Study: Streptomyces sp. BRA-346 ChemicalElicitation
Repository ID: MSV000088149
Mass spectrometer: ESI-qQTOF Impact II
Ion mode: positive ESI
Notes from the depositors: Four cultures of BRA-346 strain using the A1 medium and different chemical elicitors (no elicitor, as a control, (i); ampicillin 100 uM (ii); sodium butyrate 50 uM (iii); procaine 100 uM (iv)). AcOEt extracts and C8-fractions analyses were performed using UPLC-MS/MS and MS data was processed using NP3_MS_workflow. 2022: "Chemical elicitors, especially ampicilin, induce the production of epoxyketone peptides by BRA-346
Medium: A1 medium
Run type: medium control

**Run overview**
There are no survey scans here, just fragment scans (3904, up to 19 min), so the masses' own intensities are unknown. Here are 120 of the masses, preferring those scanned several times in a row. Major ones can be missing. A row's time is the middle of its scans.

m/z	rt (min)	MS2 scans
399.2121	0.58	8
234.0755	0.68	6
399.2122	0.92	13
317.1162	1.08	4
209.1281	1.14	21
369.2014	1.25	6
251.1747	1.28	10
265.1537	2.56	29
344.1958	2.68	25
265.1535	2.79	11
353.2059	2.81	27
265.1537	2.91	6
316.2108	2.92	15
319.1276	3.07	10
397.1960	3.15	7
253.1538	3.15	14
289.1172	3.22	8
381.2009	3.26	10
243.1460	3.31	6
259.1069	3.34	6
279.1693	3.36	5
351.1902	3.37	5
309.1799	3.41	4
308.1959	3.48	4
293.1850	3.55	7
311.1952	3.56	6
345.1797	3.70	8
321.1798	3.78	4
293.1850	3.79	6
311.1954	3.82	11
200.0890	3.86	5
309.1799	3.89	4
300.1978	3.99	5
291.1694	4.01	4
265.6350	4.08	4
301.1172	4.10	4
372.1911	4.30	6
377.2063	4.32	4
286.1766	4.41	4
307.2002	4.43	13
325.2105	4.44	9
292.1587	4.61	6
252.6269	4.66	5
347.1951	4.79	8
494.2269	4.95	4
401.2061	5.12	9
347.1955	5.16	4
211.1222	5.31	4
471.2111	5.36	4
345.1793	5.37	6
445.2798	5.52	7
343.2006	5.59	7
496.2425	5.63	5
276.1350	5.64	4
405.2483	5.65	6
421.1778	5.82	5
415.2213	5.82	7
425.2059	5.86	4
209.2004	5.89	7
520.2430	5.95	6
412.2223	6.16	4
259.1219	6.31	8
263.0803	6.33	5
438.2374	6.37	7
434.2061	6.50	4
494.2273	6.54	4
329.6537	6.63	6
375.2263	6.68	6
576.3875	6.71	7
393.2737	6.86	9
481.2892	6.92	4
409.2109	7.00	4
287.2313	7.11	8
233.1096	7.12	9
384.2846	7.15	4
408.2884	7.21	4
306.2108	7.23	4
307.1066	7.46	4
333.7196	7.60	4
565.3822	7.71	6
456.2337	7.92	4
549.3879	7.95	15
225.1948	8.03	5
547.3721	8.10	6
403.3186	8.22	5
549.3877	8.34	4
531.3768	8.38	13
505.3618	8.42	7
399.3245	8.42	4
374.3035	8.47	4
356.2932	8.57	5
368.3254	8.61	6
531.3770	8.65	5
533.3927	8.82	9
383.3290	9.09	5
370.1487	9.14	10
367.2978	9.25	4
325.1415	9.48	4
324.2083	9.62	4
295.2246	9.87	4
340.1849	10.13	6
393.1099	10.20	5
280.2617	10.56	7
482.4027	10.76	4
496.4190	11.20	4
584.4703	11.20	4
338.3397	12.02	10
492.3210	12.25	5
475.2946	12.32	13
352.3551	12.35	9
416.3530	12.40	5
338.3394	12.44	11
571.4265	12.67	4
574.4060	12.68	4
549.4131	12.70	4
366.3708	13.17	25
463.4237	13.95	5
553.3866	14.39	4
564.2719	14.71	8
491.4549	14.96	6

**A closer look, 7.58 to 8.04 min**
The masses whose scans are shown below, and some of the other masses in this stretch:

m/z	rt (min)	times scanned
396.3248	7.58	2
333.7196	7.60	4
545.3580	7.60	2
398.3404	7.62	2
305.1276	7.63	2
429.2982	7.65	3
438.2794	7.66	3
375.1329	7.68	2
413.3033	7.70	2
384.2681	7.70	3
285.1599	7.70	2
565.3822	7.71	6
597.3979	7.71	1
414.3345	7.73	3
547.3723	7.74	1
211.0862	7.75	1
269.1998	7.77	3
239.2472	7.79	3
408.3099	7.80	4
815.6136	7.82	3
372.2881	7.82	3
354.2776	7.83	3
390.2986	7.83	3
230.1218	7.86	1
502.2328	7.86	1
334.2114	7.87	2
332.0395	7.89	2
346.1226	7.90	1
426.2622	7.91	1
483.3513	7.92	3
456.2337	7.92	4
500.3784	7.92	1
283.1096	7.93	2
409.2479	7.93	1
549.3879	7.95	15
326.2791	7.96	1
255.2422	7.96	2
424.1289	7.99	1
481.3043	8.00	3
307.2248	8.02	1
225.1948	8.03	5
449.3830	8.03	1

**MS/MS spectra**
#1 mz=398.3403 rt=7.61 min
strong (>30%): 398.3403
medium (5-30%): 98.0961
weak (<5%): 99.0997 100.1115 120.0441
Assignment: Ion formula probably C27H44NO+. Confidence 0.89.
Peaks: 98.0961 C6H12N+ | 100.1115 C6H14N+ | 398.3403 C27H44NO+ (precursor)
Structure candidates for C27H43NO [M+H]+, most likely first: Veralinine, CC1CCC(C(C)C2(C)CCC3C2=CCC2C3CC=C3CC(O)CCC32C)NC1 (0.10) | other (0.90)

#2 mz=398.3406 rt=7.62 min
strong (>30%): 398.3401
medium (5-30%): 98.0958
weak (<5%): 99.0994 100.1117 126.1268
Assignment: [M+H]+ of C27H43NO; best candidate, uncertain: Solanidine, CC1CCC2C(C)C3C(CC4C5CC=C6CC(O)CCC6(C)C5CCC43C)N2C1. Confidence 0.56.
Peaks: 98.0958 C6H12N+ | 100.1117 C6H14N+ | 126.1268 C8H16N+ | 398.3401 C27H44NO+ (precursor)
Structure candidates for C27H43NO [M+H]+, most likely first: Solanidine, CC1CCC2C(C)C3C(CC4C5CC=C6CC(O)CCC6(C)C5CCC43C)N2C1 (0.56) | CC1=C2CC3C(CC=C4CC(O)CCC43C)C2CCC1C(C)C1CCC(C)CN1 (0.05) | other (0.39)

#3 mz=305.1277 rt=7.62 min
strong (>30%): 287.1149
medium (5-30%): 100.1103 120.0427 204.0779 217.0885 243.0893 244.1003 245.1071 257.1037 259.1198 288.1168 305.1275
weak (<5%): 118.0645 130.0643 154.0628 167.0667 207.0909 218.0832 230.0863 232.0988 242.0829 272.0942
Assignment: Ion formula probably C19H17N2O2+. Confidence 0.69.
Peaks: 130.0643 C9H8N+ loss of C10H9NO2 | 207.0909 C14H11N2+ loss of C5H6O2 | 243.0893 C17H11N2+ loss of C2H6O2 | 245.1071 C17H13N2+ loss of C2H4O2 | 259.1198 C18H15N2+ loss of CH2O2 | 287.1149 C19H15N2O+ loss of H2O | 305.1275 C19H17N2O2+ (precursor)

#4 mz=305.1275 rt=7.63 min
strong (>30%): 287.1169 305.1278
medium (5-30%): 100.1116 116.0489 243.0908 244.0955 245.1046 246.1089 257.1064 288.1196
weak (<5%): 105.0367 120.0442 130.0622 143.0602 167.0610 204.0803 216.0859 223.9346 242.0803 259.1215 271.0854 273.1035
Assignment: Ion formula probably C19H17N2O2+. Confidence 0.69.
Peaks: 116.0489 C8H6N+ loss of C11H11NO2 | 143.0602 C9H7N2+ loss of C10H10O2 | 204.0803 C15H10N+ loss of C4H7NO2 | 243.0908 C17H11N2+ loss of C2H6O2 | 245.1046 C17H13N2+ loss of C2H4O2 | 257.1064 C18H13N2+ loss of CH4O2 | 259.1215 C18H15N2+ loss of CH2O2 | 287.1169 C19H15N2O+ loss of H2O | 305.1278 C19H17N2O2+ (precursor)

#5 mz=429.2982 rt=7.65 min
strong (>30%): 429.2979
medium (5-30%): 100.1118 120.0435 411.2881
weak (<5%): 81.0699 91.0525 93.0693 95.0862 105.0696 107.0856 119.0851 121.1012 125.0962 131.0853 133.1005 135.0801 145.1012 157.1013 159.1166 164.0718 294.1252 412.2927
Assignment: Ion formula C27H41O4+; adduct and structure open. Confidence 0.97.
Peaks: 81.0699 C6H9+ | 91.0525 C7H7+ | 93.0693 C7H9+ | 95.0862 C7H11+ | 105.0696 C8H9+ | 107.0856 C8H11+ | 119.0851 C9H11+ | 121.1012 C9H13+ | 125.0962 C8H13O+ | 131.0853 C10H11+ | 133.1005 C10H13+ | 135.0801 C9H11O+ | 145.1012 C11H13+ | 157.1013 C12H13+ | 159.1166 C12H15+ | 411.2881 C27H39O3+ loss of H2O | 429.2979 C27H41O4+ (precursor)

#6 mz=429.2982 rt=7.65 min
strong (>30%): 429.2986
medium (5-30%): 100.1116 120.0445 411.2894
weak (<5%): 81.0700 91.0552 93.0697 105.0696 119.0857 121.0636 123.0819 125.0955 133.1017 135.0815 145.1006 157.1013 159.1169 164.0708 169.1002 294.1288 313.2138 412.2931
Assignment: Ion formula C27H41O4+; adduct and structure open. Confidence 0.97.
Peaks: 81.0700 C6H9+ | 93.0697 C7H9+ | 105.0696 C8H9+ | 119.0857 C9H11+ | 121.0636 C8H9O+ | 125.0955 C8H13O+ | 133.1017 C10H13+ | 145.1006 C11H13+ | 157.1013 C12H13+ | 159.1169 C12H15+ | 169.1002 C13H13+ | 313.2138 C21H29O2+ loss of C6H12O2 | 411.2894 C27H39O3+ loss of H2O | 429.2986 C27H41O4+ (precursor)

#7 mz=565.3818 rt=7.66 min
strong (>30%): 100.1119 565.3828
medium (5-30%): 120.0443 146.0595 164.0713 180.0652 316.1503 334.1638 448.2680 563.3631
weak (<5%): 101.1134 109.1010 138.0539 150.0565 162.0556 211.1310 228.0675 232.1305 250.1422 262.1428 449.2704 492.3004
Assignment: Ion formula probably C31H53N2O7+. This ion alone may not settle the call. Confidence 0.66.
Peaks: 100.1119 C6H14N+ | 146.0595 C9H8NO+ | 180.0652 C9H10NO3+ | 334.1638 C18H24NO5+ | 448.2680 C25H38NO6+ loss of C6H15NO | 565.3828 C31H53N2O7+ (precursor)

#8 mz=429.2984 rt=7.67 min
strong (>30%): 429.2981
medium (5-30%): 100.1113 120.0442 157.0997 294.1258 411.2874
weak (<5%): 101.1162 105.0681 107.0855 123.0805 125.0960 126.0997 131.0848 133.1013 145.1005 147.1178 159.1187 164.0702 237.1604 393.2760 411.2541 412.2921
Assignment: Ion formula C27H41O4+; adduct and structure open.

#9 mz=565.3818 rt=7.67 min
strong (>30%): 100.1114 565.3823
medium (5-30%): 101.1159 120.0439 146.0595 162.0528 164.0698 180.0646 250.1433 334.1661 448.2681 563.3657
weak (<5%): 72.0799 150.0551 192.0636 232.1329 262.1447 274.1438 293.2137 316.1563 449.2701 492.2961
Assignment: Ion formula probably C31H53N2O7+. This ion alone may not settle the call. Confidence 0.69.
Peaks: 100.1114 C6H14N+ | 146.0595 C9H8NO+ | 162.0528 C9H8NO2+ | 164.0698 C9H10NO2+ | 180.0646 C9H10NO3+ | 250.1433 C14H20NO3+ | 274.1438 C16H20NO3+ | 448.2681 C25H38NO6+ loss of C6H15NO | 565.3823 C31H53N2O7+ (precursor)

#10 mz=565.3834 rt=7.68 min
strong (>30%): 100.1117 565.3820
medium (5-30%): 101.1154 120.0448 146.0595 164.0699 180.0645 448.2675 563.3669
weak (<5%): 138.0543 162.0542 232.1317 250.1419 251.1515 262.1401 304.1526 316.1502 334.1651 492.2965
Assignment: Fragments with one fitting formula: 100.1117 C6H14N+. Ranked ion formulas (unconfirmed): C31H53N2O7+ 0.10.

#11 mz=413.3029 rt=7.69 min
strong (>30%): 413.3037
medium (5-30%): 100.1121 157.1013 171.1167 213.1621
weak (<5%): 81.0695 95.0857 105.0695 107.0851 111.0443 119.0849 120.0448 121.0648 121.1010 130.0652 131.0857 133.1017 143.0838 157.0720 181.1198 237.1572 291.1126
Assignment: Likely formula C27H40O3 ([M+H]+, ion C27H41O3+). Confidence 0.73.
Peaks: 81.0695 C6H9+ | 95.0857 C7H11+ | 105.0695 C8H9+ | 107.0851 C8H11+ | 111.0443 C6H7O2+ | 119.0849 C9H11+ | 121.0648 C8H9O+ | 121.1010 C9H13+ | 131.0857 C10H11+ | 133.1017 C10H13+ | 143.0838 C11H11+ | 157.1013 C12H13+ | 171.1167 C13H15+ | 181.1198 C11H17O2+ | 213.1621 C16H21+ | 413.3037 C27H41O3+ (precursor)
Structure candidates for C27H40O3 [M+H]+, most likely first: Calcipotriol, C=C1C(=CC=C2CCCC3(C)C2CCC3C(C)C=CC(O)C2CC2)CC(O)CC1O (0.32) | spirost-4-en-3-one, CC1CCC2(OC1)OC1CC3C4CCC5=CC(=O)CCC5(C)C4CCC3(C)C1C2C (0.15) | CC1COC23OC4CC5C6CCC7CC(=O)CCC7(C)C6CCC5(C)C4C2(C)C3C1 (0.06) | C=C1C(=CC=C2CCCC3(C)C2CCC3C(C)CC#CC(C)(C)O)CC(O)CC1O (0.03) | other (0.44)

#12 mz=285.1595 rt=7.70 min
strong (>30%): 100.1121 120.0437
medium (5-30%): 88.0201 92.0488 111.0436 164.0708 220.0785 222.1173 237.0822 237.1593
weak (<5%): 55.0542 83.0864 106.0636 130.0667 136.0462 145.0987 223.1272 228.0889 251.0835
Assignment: Ranked ion formulas (unconfirmed): C17H21N2O2+ 0.52; C14H25N2O2S+ 0.09. Top candidate: [M+H]+ of C17H20N2O2. Under C17H21N2O2+: peaks explained: 164.0708 C9H10NO2+, 111.0436 C6H7O2+, 100.1121 C6H14N+, 92.0488 C6H6N+, 55.0542 C4H7+.

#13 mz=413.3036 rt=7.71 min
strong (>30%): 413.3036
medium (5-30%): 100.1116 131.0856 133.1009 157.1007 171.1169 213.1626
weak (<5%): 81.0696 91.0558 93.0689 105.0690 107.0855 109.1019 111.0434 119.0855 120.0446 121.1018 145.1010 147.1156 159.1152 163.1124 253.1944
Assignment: Likely formula C27H40O3 ([M+H]+, ion C27H41O3+). Confidence 0.73.
Peaks: 81.0696 C6H9+ | 93.0689 C7H9+ | 105.0690 C8H9+ | 107.0855 C8H11+ | 111.0434 C6H7O2+ | 119.0855 C9H11+ | 121.1018 C9H13+ | 131.0856 C10H11+ | 133.1009 C10H13+ | 145.1010 C11H13+ | 147.1156 C11H15+ | 157.1007 C12H13+ | 159.1152 C12H15+ | 171.1169 C13H15+ | 213.1626 C16H21+ | 253.1944 C19H25+ loss of C8H16O3 | 413.3036 C27H41O3+ (precursor)
Structure candidates for C27H40O3 [M+H]+, most likely first: Calcipotriol, C=C1C(=CC=C2CCCC3(C)C2CCC3C(C)C=CC(O)C2CC2)CC(O)CC1O (0.32) | spirost-4-en-3-one, CC1CCC2(OC1)OC1CC3C4CCC5=CC(=O)CCC5(C)C4CCC3(C)C1C2C (0.15) | CC1COC23OC4CC5C6CCC7CC(=O)CCC7(C)C6CCC5(C)C4C2(C)C3C1 (0.06) | C=C1C(=CC=C2CCCC3(C)C2CCC3C(C)CC#CC(C)(C)O)CC(O)CC1O (0.03) | other (0.44)

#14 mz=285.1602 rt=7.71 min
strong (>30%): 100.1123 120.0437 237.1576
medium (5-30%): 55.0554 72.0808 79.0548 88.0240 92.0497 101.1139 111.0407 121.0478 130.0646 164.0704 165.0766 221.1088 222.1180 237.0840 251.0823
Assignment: Neutral losses: CH4S to 237.1576. Fragments with one fitting formula: 130.0646 C9H8N+, 100.1123 C6H14N+, 92.0497 C6H6N+, 79.0548 C6H7+, 72.0808 C4H10N+. Ranked ion formulas (unconfirmed): C14H25N2O2S+ 0.33; C17H21N2O2+ 0.12.

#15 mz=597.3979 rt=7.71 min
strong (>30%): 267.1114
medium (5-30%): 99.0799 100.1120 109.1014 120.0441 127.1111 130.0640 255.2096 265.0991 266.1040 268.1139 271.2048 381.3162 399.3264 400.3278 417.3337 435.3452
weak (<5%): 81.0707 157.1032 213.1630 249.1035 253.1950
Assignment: Fragments with one fitting formula: 130.0640 C9H8N+, 109.1014 C8H13+, 100.1120 C6H14N+.

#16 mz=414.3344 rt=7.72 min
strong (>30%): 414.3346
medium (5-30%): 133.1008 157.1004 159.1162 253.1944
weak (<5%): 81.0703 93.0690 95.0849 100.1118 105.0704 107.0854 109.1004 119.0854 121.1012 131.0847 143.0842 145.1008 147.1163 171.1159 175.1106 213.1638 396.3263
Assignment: [M+H]+, C27H43NO2, CC1CCC2(NC1)OC1CC3C4CC=C5CC(O)CCC5(C)C4CCC3(C)C1C2C, Solasodine [level 2].
Peaks: 81.0703 C6H9+ | 93.0690 C7H9+ | 95.0849 C7H11+ | 105.0704 C8H9+ | 107.0854 C8H11+ | 109.1004 C8H13+ | 119.0854 C9H11+ | 121.1012 C9H13+ | 131.0847 C10H11+ | 133.1008 C10H13+ | 143.0842 C11H11+ | 145.1008 C11H13+ | 147.1163 C11H15+ | 157.1004 C12H13+ | 159.1162 C12H15+ | 171.1159 C13H15+ | 175.1106 C12H15O+ | 213.1638 C16H21+ | 253.1944 C19H25+ loss of C8H19NO2 | 396.3263 C27H42NO+ loss of H2O | 414.3346 C27H44NO2+ (precursor)

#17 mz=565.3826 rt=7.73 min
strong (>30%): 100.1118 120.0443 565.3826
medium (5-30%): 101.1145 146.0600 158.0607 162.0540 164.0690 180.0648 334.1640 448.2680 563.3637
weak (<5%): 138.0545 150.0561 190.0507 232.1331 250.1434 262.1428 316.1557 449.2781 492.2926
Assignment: Ion formula probably C31H53N2O7+. This ion alone may not settle the call. Confidence 0.72.
Peaks: 100.1118 C6H14N+ | 146.0600 C9H8NO+ | 162.0540 C9H8NO2+ | 164.0690 C9H10NO2+ | 180.0648 C9H10NO3+ | 250.1434 C14H20NO3+ | 262.1428 C15H20NO3+ | 334.1640 C18H24NO5+ | 448.2680 C25H38NO6+ loss of C6H15NO | 492.2926 C27H42NO7+ loss of C4H11N | 565.3826 C31H53N2O7+ (precursor)

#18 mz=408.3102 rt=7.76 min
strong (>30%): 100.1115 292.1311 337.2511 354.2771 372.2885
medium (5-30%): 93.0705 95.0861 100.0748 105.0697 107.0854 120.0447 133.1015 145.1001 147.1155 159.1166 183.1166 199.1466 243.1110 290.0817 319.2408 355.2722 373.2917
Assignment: Likely formula C24H41NO4 ([M+H]+, ion C24H42NO4+). Confidence 0.79.
Peaks: 93.0705 C7H9+ | 95.0861 C7H11+ | 100.0748 C5H10NO+ | 100.1115 C6H14N+ | 105.0697 C8H9+ | 107.0854 C8H11+ | 133.1015 C10H13+ | 145.1001 C11H13+ | 147.1155 C11H15+ | 159.1166 C12H15+ | 183.1166 C14H15+ | 199.1466 C15H19+ | 319.2408 C24H31+ | 337.2511 C24H33O+ | 354.2771 C24H36NO+ loss of 3 H2O | 372.2885 C24H38NO2+ loss of 2 H2O
Structure candidates for C24H41NO4 [M+H]+, most likely first: CC(CCC(N)=O)C1CCC2C3C(O)CC4CC(O)CCC4(C)C3CC(O)C12C (0.38) | other (0.62)

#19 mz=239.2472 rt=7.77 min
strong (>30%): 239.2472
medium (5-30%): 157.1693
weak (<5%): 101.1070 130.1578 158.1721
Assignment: Likely formula C15H30N2 ([M+H]+, ion C15H31N2+). Confidence 0.87.
Peaks: 101.1070 C5H13N2+ loss of C10H18 | 157.1693 C9H21N2+ loss of C6H10 | 239.2472 C15H31N2+ (precursor)
Structure candidates for C15H30N2 [M+H]+, most likely first: CCCCN(C=NC1CCCCC1)CCCC (in silico) (0.18) | other (0.82)

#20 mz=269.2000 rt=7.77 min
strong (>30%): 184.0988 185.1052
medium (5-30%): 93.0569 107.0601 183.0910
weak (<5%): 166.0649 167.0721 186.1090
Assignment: Neutral formula C18H24N2 ([M+H]+); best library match 6PPD, SMILES CC(C)CC(C)Nc1ccc(Nc2ccccc2)cc1.
Peaks: 107.0601 C6H7N2+ loss of C12H18 | 183.0910 C12H11N2+ loss of C6H14

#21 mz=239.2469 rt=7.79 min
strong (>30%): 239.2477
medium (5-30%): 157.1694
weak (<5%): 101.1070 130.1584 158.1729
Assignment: Likely formula C15H30N2 ([M+H]+, ion C15H31N2+). Confidence 0.87.
Peaks: 101.1070 C5H13N2+ loss of C10H18 | 130.1584 C8H20N+ loss of C7H11N | 157.1694 C9H21N2+ loss of C6H10 | 239.2477 C15H31N2+ (precursor)
Structure candidates for C15H30N2 [M+H]+, most likely first: CCCCN(C=NC1CCCCC1)CCCC (in silico) (0.18) | other (0.82)

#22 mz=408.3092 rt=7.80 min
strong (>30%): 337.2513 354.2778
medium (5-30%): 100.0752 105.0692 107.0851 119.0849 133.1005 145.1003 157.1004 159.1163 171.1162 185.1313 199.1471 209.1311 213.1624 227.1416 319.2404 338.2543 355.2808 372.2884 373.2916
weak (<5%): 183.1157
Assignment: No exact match. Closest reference: a known compound, CC(CCC(=O)OCCN)C1CCC2C3C(O)CC4CC(O)CCC4(C)C3CC(O)C12C ([M+H]+ 452.3370), shifted by -44.0262 (-C2H4O). That gives C24H41NO4 ([M+H]+). Treat the relationship as a lead only.
Peaks: 100.0752 C5H10NO+ | 105.0692 C8H9+ | 107.0851 C8H11+ | 119.0849 C9H11+ | 133.1005 C10H13+ | 157.1004 C12H13+ | 159.1163 C12H15+ | 171.1162 C13H15+ | 183.1157 C14H15+ | 185.1313 C14H17+ | 199.1471 C15H19+ | 209.1311 C16H17+ | 213.1624 C16H21+ | 319.2404 C24H31+ | 337.2513 C24H33O+ | 354.2778 C24H36NO+ loss of 3 H2O | 372.2884 C24H38NO2+ loss of 2 H2O

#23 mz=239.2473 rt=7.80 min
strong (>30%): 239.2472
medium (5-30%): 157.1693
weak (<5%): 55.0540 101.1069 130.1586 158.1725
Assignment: Likely formula C15H30N2 ([M+H]+, ion C15H31N2+). Confidence 0.87.
Peaks: 101.1069 C5H13N2+ loss of C10H18 | 130.1586 C8H20N+ loss of C7H11N | 157.1693 C9H21N2+ loss of C6H10 | 239.2472 C15H31N2+ (precursor)
Structure candidates for C15H30N2 [M+H]+, most likely first: CCCCN(C=NC1CCCCC1)CCCC (in silico) (0.18) | other (0.82)

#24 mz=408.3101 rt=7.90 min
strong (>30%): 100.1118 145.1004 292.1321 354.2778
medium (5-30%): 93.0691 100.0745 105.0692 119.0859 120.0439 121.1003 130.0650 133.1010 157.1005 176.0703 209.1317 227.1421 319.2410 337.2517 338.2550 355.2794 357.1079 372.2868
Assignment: Likely formula C24H41NO4 ([M+H]+, ion C24H42NO4+). Confidence 0.82.
Peaks: 93.0691 C7H9+ | 100.0745 C5H10NO+ | 100.1118 C6H14N+ | 105.0692 C8H9+ | 119.0859 C9H11+ | 121.1003 C9H13+ | 130.0650 C9H8N+ | 133.1010 C10H13+ | 145.1004 C11H13+ | 157.1005 C12H13+ | 176.0703 C10H10NO2+ | 209.1317 C16H17+ | 319.2410 C24H31+ | 337.2517 C24H33O+ | 354.2778 C24H36NO+ loss of 3 H2O | 372.2868 C24H38NO2+ loss of 2 H2O
Structure candidates for C24H41NO4 [M+H]+, most likely first: CC(CCC(N)=O)C1CCC2C3C(O)CC4CC(O)CCC4(C)C3CC(O)C12C (0.38) | CC(CCC(=O)O)C1CCC2C3C(O)CC4CC(N)CCC4(C)C3CC(O)C12C (0.04) | other (0.58)

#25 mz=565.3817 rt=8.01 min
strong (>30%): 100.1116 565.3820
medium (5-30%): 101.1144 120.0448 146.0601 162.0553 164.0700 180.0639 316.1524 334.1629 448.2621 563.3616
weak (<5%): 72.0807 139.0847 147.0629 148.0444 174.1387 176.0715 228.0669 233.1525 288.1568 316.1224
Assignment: Ion formula probably C31H53N2O7+. This ion alone may not settle the call. Confidence 0.75.
Peaks: 100.1116 C6H14N+ | 146.0601 C9H8NO+ | 162.0553 C9H8NO2+ | 164.0700 C9H10NO2+ | 180.0639 C9H10NO3+ | 334.1629 C18H24NO5+ | 565.3820 C31H53N2O7+ (precursor)

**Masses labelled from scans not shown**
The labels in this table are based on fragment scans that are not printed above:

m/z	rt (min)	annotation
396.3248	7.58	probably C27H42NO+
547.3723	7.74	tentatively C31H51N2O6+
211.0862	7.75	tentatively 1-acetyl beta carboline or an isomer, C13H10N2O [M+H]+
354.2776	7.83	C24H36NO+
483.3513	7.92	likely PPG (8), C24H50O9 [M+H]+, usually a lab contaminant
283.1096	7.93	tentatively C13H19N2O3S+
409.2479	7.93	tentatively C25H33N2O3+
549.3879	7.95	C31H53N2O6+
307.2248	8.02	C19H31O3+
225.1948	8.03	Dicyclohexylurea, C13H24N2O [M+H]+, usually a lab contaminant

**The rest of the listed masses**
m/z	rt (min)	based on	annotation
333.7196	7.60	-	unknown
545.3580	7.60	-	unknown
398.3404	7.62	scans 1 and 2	tentatively Solanidine, C27H43NO [M+H]+
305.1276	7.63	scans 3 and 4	tentatively C19H17N2O2+
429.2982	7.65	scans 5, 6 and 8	C27H41O4+
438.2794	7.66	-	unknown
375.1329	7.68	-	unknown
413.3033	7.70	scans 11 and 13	probably C27H40O3 [M+H]+
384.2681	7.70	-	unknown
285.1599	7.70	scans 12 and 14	unknown
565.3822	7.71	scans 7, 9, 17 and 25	tentatively C31H53N2O7+
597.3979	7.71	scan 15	unknown
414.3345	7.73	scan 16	putatively Solasodine, C27H43NO2 [M+H]+
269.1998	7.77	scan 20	putatively 6PPD, C18H24N2 [M+H]+, usually a lab contaminant
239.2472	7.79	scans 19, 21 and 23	probably C15H30N2 [M+H]+
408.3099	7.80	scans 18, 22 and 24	probably C24H41NO4 [M+H]+
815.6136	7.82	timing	probably [2M+H]+ of the molecule that gives 408.3099 (C24H41NO4)
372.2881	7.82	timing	probably [M+H-2H2O]+ of the molecule that gives 408.3099 (C24H41NO4)
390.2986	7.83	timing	probably [M+H-H2O]+ of the molecule that gives 408.3099 (C24H41NO4)
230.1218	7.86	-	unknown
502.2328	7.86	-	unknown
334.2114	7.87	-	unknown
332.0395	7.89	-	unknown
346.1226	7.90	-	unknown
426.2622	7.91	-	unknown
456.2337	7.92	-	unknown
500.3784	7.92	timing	probably [M+NH4]+ of the molecule that gives 483.3513 (likely PPG (8)), usually a lab contaminant
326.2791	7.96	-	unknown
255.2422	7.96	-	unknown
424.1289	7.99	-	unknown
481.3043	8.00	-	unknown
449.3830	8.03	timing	probably [2M+H]+ of the molecule that gives 225.1948 (Dicyclohexylurea), usually a lab contaminant

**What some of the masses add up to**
- At 7.80 min, 4 masses probably come from one molecule, C24H41NO4: 408.3099 [M+H]+, 390.2986 [M+H-H2O]+, 372.2881 [M+H-2H2O]+ and 815.6136 [2M+H]+.
- At 7.92 min, 2 masses probably come from one molecule, likely PPG (8) (C24H50O9), usually a lab contaminant: 483.3513 [M+H]+ and 500.3784 [M+NH4]+.
- At 8.03 min, 2 masses probably come from one molecule, Dicyclohexylurea (C13H24N2O), usually a lab contaminant: 225.1948 [M+H]+ and 449.3830 [2M+H]+.